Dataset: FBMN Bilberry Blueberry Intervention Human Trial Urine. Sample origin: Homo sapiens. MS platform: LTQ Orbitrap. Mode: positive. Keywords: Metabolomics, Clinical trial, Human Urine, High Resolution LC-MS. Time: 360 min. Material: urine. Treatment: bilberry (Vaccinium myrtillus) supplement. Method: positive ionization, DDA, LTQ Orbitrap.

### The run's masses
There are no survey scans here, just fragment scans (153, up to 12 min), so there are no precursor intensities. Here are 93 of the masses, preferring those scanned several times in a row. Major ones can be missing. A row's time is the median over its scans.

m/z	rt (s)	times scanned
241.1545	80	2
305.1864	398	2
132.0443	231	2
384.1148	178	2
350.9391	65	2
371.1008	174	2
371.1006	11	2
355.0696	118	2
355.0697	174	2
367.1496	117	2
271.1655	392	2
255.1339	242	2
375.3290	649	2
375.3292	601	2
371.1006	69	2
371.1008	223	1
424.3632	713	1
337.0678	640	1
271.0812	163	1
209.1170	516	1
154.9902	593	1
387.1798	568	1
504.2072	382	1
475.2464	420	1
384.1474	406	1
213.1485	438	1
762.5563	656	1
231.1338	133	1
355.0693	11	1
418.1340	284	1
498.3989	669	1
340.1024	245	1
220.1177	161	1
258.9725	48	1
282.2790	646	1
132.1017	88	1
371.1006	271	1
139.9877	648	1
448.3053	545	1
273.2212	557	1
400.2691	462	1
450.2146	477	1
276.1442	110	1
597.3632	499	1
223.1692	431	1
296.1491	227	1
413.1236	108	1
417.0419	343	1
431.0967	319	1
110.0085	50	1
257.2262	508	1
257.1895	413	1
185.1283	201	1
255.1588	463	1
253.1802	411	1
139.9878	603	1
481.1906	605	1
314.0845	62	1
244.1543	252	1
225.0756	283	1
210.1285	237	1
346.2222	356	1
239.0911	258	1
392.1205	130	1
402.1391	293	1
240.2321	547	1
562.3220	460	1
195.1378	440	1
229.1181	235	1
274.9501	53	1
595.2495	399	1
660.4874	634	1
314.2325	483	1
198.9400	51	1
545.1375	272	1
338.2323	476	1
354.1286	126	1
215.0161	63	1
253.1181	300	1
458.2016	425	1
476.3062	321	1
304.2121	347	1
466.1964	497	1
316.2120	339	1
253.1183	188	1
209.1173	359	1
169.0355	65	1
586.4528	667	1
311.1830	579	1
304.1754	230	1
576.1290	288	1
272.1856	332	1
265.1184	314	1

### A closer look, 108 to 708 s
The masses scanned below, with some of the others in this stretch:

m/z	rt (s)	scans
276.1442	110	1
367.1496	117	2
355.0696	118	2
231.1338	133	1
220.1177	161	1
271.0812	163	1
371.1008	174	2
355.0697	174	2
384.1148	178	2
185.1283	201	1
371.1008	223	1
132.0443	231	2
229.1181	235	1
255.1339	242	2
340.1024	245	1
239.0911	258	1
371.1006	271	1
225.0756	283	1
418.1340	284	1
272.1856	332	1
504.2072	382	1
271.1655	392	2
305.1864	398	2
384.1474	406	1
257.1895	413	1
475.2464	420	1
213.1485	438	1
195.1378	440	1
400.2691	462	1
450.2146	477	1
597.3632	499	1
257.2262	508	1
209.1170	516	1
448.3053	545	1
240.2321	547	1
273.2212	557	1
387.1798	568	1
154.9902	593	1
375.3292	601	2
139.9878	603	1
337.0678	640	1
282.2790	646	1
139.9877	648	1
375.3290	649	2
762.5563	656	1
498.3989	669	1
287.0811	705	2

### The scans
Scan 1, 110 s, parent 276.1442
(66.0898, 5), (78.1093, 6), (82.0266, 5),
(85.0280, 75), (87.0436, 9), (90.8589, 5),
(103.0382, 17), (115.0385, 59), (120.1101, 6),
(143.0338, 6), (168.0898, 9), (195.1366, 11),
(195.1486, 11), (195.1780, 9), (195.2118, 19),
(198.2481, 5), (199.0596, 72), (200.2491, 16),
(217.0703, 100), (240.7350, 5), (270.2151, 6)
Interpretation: Best ion formula, uncertain: C12H22NO6+. Estimated probability 0.86. Likely class: Fatty Acyls.
Peak formulas, by exact mass: 85.0280 C4H5O2+ loss of C8H17NO4; 87.0436 C4H7O2+ loss of C8H15NO4; 103.0382 C4H7O3+ loss of C8H15NO3; 115.0385 C5H7O3+ loss of C7H15NO3; 143.0338 C6H7O4+ loss of C6H15NO2; 199.0596 C9H11O5+; 217.0703 C9H13O6+ loss of C3H9N

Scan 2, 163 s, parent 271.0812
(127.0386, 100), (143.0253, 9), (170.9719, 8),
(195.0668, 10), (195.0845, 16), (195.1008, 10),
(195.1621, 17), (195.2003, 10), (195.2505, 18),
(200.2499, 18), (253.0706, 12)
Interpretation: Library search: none. Candidate ion formulas, none certain: C12H15O7+ 0.85. The first would be C12H14O7 as [M+H]+. Assuming C12H15O7+: fragment formulas: 253.0706 C12H13O6+, 127.0386 C6H7O3+. Neutral losses: H2O to 253.0706.

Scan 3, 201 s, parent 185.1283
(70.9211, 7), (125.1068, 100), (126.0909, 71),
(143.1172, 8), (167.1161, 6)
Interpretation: Ion formula C9H17N2O2+; adduct and structure open. Estimated probability 0.99.
Chance of each structure for C9H16N2O2 [M+H]+: 0.46 N-[3-(2-oxopyrrolidin-1-yl)propyl]acetamide, CC(=O)NCCCN1CCCC1=O; 0.54 none of these
Peak formulas, by exact mass: 125.1068 C7H13N2+ loss of C2H4O2; 126.0909 C7H12NO+ loss of C2H5NO; 143.1172 C7H15N2O+ loss of C2H2O

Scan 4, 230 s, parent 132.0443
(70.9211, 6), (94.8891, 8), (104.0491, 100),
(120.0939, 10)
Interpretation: Likely formula C8H5NO ([M+H]+, ion C8H6NO+). Estimated probability 0.93.
Chance of each structure for C8H5NO [M+H]+: 0.13 4-cyanobenzaldehyde, N#Cc1ccc(C=O)cc1; 0.87 none of these
Peak formulas, by exact mass: 104.0491 C7H6N+ loss of CO

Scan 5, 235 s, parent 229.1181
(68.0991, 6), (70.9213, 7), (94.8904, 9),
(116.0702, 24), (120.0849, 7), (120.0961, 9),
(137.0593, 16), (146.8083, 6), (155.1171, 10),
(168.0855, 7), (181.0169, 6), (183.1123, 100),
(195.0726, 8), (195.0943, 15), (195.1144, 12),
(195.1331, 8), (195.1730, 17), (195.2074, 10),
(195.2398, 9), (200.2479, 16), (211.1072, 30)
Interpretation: Ion formula C10H17N2O4+; adduct and structure open. Estimated probability 0.98.
Peak formulas, by exact mass: 116.0702 C5H10NO2+ loss of C5H7NO2; 137.0593 C8H9O2+ loss of C2H8N2O2; 155.1171 C8H15N2O+ loss of C2H2O3; 183.1123 C9H15N2O2+ loss of CH2O2; 211.1072 C10H15N2O3+ loss of H2O

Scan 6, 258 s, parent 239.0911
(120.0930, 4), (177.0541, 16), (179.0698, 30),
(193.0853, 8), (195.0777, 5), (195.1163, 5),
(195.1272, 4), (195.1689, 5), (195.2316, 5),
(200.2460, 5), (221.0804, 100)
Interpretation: Best ion formula, uncertain: C12H15O5+. This spectrum alone may not be enough to confirm it. Estimated probability 0.77.
Peak formulas, by exact mass: 177.0541 C10H9O3+ loss of C2H6O2; 179.0698 C10H11O3+ loss of C2H4O2; 193.0853 C11H13O3+ loss of CH2O2; 221.0804 C12H13O4+ loss of H2O

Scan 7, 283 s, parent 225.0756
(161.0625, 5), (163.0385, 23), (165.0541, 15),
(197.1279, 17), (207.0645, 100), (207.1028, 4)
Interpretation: Likely formula C11H12O5 ([M+H]+, ion C11H13O5+). Estimated probability 0.95.
Peak formulas, by exact mass: 163.0385 C9H7O3+ loss of C2H6O2; 165.0541 C9H9O3+ loss of C2H4O2; 207.0645 C11H11O4+ loss of H2O

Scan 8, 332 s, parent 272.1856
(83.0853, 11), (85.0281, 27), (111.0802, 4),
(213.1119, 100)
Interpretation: Ion formula C14H26NO4+; adduct and structure open. Estimated probability 1.00. Likely class: Fatty Acyls.
Peak formulas, by exact mass: 83.0853 C6H11+ loss of C8H15NO4; 85.0281 C4H5O2+ loss of C10H21NO2; 111.0802 C7H11O+ loss of C7H15NO3; 213.1119 C11H17O4+ loss of C3H9N

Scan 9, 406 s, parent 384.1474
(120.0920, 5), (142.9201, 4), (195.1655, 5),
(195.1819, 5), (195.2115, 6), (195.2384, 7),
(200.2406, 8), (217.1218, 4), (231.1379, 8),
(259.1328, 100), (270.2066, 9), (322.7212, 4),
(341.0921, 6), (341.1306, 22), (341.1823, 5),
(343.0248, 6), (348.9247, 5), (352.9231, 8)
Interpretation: Best ion formula, uncertain: C18H26NO6S+. Estimated probability 0.59.
Peak formulas, by exact mass: 217.1218 C14H17O2+ loss of C4H9NO4S; 231.1379 C15H19O2+ loss of C3H7NO4S; 259.1328 C16H19O3+ loss of C2H7NO3S

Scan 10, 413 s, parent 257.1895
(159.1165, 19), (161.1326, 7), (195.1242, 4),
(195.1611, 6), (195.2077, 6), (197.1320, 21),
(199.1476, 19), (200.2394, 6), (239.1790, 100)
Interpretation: Ion formula C18H25O+; adduct and structure open. Estimated probability 1.00.
Chance of each structure for C18H24O [M+H]+: 0.21 CC12CC=C3C4=C(CCCC4)CCC3C1CCC2=O; 0.05 CC12CCC3C(C=C4C=CCCC43C)C1CCC2=O; 0.03 Cc1ccc2c(c1)C1(C)CCCC(C)(C=O)C1CC2; 0.71 none of these
Peak formulas, by exact mass: 159.1165 C12H15+ loss of C6H10O; 161.1326 C12H17+ loss of C6H8O; 197.1320 C15H17+ loss of C3H8O; 199.1476 C15H19+ loss of C3H6O; 239.1790 C18H23+ loss of H2O

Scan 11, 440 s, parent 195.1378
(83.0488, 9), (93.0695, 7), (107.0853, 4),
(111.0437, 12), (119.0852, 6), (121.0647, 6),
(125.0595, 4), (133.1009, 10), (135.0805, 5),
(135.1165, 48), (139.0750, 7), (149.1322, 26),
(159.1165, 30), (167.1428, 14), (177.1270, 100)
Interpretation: Ion formula C12H19O2+; adduct and structure open. Estimated probability 1.00.
Peak formulas, by exact mass: 83.0488 C5H7O+ loss of C7H12O; 93.0695 C7H9+ loss of C5H10O2; 107.0853 C8H11+ loss of C4H8O2; 111.0437 C6H7O2+ loss of C6H12; 119.0852 C9H11+ loss of C3H8O2; 121.0647 C8H9O+ loss of C4H10O; 125.0595 C7H9O2+ loss of C5H10; 133.1009 C10H13+ loss of C2H6O2; 135.0805 C9H11O+ loss of C3H8O; 135.1165 C10H15+ loss of C2H4O2; 139.0750 C8H11O2+ loss of C4H8; 149.1322 C11H17+ loss of CH2O2; 159.1165 C12H15+ loss of 2 H2O; 167.1428 C11H19O+ loss of CO; 177.1270 C12H17O+ loss of H2O

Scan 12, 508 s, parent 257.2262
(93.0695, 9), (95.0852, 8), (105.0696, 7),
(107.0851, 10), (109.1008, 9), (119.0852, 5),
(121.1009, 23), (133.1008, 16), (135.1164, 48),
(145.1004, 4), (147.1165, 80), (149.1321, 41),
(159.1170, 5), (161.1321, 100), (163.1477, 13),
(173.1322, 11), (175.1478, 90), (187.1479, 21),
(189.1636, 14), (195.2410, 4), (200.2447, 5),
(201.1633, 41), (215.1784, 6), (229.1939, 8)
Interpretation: Ion formula C19H29+; adduct and structure open. Estimated probability 1.00.
Chance of each structure: 0.17 Androstane-3,17-diol, CC12CCC3C(CCC4CC(O)CCC43C)C1CCC2O as [M+H-2H2O]+; 0.09 CC12CCCC1C1CC=C3CC(O)CCC3(C)C1CC2 as [M+H-H2O]+; 0.09 CC12CCCC=C1CCC1C2CCC2(C)C(O)CCC12 as [M+H-H2O]+; 0.65 none of these
Peak formulas, by exact mass: 93.0695 C7H9+ loss of C12H20; 95.0852 C7H11+ loss of C12H18; 105.0696 C8H9+ loss of C11H20; 107.0851 C8H11+ loss of C11H18; 109.1008 C8H13+ loss of C11H16; 119.0852 C9H11+ loss of C10H18; 121.1009 C9H13+ loss of C10H16; 133.1008 C10H13+ loss of C9H16; 135.1164 C10H15+ loss of C9H14; 145.1004 C11H13+ loss of C8H16; 147.1165 C11H15+ loss of C8H14; 149.1321 C11H17+ loss of C8H12; 159.1170 C12H15+ loss of C7H14; 161.1321 C12H17+ loss of C7H12; 163.1477 C12H19+ loss of C7H10; 173.1322 C13H17+ loss of C6H12; 175.1478 C13H19+ loss of C6H10; 187.1479 C14H19+ loss of C5H10; 189.1636 C14H21+ loss of C5H8; 201.1633 C15H21+ loss of C4H8; 215.1784 C16H23+ loss of C3H6; 229.1939 C17H25+ loss of C2H4

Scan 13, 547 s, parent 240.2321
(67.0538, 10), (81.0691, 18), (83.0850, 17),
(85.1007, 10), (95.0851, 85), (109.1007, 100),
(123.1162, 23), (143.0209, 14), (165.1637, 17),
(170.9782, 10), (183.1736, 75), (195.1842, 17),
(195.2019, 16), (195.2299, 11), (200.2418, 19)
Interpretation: Best ion formula, uncertain: C15H30NO+. Estimated probability 0.60.
Peak formulas, by exact mass: 67.0538 C5H7+ loss of C10H23NO; 81.0691 C6H9+ loss of C9H21NO; 83.0850 C6H11+ loss of C9H19NO; 85.1007 C6H13+ loss of C9H17NO; 95.0851 C7H11+ loss of C8H19NO; 109.1007 C8H13+ loss of C7H17NO; 123.1162 C9H15+ loss of C6H15NO; 165.1637 C12H21+ loss of C3H9NO; 183.1736 C12H23O+ loss of C3H7N

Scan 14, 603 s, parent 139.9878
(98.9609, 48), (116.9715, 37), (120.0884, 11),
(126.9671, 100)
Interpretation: Reads as inorganic or metal-containing ion. Estimated probability 0.65.

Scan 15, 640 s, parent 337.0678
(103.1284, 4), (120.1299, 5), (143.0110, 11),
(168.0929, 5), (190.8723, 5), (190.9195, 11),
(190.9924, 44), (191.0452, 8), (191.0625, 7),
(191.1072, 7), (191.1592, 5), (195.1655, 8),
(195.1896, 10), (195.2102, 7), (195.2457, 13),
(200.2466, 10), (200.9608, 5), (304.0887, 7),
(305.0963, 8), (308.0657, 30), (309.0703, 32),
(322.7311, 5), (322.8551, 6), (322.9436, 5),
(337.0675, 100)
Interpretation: Best ion formula, uncertain: C23H13OS+.

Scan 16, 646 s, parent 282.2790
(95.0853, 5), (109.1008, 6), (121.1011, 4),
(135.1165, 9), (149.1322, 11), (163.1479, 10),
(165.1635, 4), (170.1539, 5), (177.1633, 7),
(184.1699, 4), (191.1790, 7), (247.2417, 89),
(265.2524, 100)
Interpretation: Ion formula C18H36NO+; adduct and structure open. Estimated probability 1.00.
Peak formulas, by exact mass: 95.0853 C7H11+ loss of C11H25NO; 109.1008 C8H13+ loss of C10H23NO; 121.1011 C9H13+; 135.1165 C10H15+; 149.1322 C11H17+; 165.1635 C12H21+ loss of C6H15NO; 170.1539 C10H20NO+ loss of C8H16; 184.1699 C11H22NO+ loss of C7H14; 247.2417 C18H31+ loss of H2O + NH3; 265.2524 C18H33O+ loss of NH3

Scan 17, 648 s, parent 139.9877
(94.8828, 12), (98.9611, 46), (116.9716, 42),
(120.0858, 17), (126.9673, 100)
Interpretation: Reads as inorganic or metal-containing ion. Estimated probability 0.65.

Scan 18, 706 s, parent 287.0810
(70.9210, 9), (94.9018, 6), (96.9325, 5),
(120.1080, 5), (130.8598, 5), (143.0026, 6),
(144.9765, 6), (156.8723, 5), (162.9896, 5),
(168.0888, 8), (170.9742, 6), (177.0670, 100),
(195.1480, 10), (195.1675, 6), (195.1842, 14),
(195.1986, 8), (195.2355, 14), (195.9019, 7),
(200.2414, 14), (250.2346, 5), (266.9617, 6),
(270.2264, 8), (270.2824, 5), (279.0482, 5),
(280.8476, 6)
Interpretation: Best ion formula, uncertain: C9H21O6P2+. A better scan would help confirm this. Estimated probability 0.71.
Chance of each structure for C9H20O6P2 [M+H]+: 0.29 CCC1(COP(C)(=O)OC)COP(C)(=O)OC1; 0.71 none of these
Peak formulas, by exact mass: 143.0026 C2H9O3P2+ loss of C7H12O3; 177.0670 C7H14O3P+ loss of C2H7O3P

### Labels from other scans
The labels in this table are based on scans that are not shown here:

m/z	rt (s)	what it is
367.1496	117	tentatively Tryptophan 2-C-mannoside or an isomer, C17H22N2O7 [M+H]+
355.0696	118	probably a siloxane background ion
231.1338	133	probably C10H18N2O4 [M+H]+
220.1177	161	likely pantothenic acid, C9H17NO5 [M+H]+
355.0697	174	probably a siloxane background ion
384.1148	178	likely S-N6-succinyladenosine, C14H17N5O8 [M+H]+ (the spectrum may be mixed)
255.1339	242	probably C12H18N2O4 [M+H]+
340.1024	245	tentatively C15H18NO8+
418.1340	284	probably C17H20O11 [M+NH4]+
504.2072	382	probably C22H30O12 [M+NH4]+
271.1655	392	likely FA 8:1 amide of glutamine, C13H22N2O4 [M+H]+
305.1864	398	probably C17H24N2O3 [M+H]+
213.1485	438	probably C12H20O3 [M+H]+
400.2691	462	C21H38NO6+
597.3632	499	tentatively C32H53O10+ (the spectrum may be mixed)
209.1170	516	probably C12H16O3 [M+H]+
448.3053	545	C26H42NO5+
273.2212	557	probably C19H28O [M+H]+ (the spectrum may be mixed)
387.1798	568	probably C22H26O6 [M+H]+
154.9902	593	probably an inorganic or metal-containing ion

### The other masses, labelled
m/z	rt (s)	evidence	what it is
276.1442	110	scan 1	tentatively C12H22NO6+
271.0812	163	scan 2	unknown
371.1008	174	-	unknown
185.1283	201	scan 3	C9H17N2O2+
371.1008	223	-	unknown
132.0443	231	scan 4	probably C8H5NO [M+H]+
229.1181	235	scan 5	C10H17N2O4+
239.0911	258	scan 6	tentatively C12H15O5+
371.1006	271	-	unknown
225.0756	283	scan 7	probably C11H12O5 [M+H]+
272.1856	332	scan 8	C14H26NO4+
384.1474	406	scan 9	tentatively C18H26NO6S+
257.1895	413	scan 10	C18H25O+
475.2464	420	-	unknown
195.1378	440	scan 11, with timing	probably [M+H-H2O]+ of the molecule that gives 213.1485 (C12H20O3)
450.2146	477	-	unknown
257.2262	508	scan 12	C19H29+
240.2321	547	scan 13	tentatively C15H30NO+
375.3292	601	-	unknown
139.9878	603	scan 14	probably an inorganic or metal-containing ion
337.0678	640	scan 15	tentatively C23H13OS+
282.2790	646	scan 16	C18H36NO+
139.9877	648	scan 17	probably an inorganic or metal-containing ion
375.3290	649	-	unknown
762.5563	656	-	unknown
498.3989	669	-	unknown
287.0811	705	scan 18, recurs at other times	tentatively C9H21O6P2+ (perhaps background, or a peak's tail)

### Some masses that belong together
- At 438 s, 2 masses probably come from one molecule, C12H20O3: 213.1485 [M+H]+ and 195.1378 [M+H-H2O]+.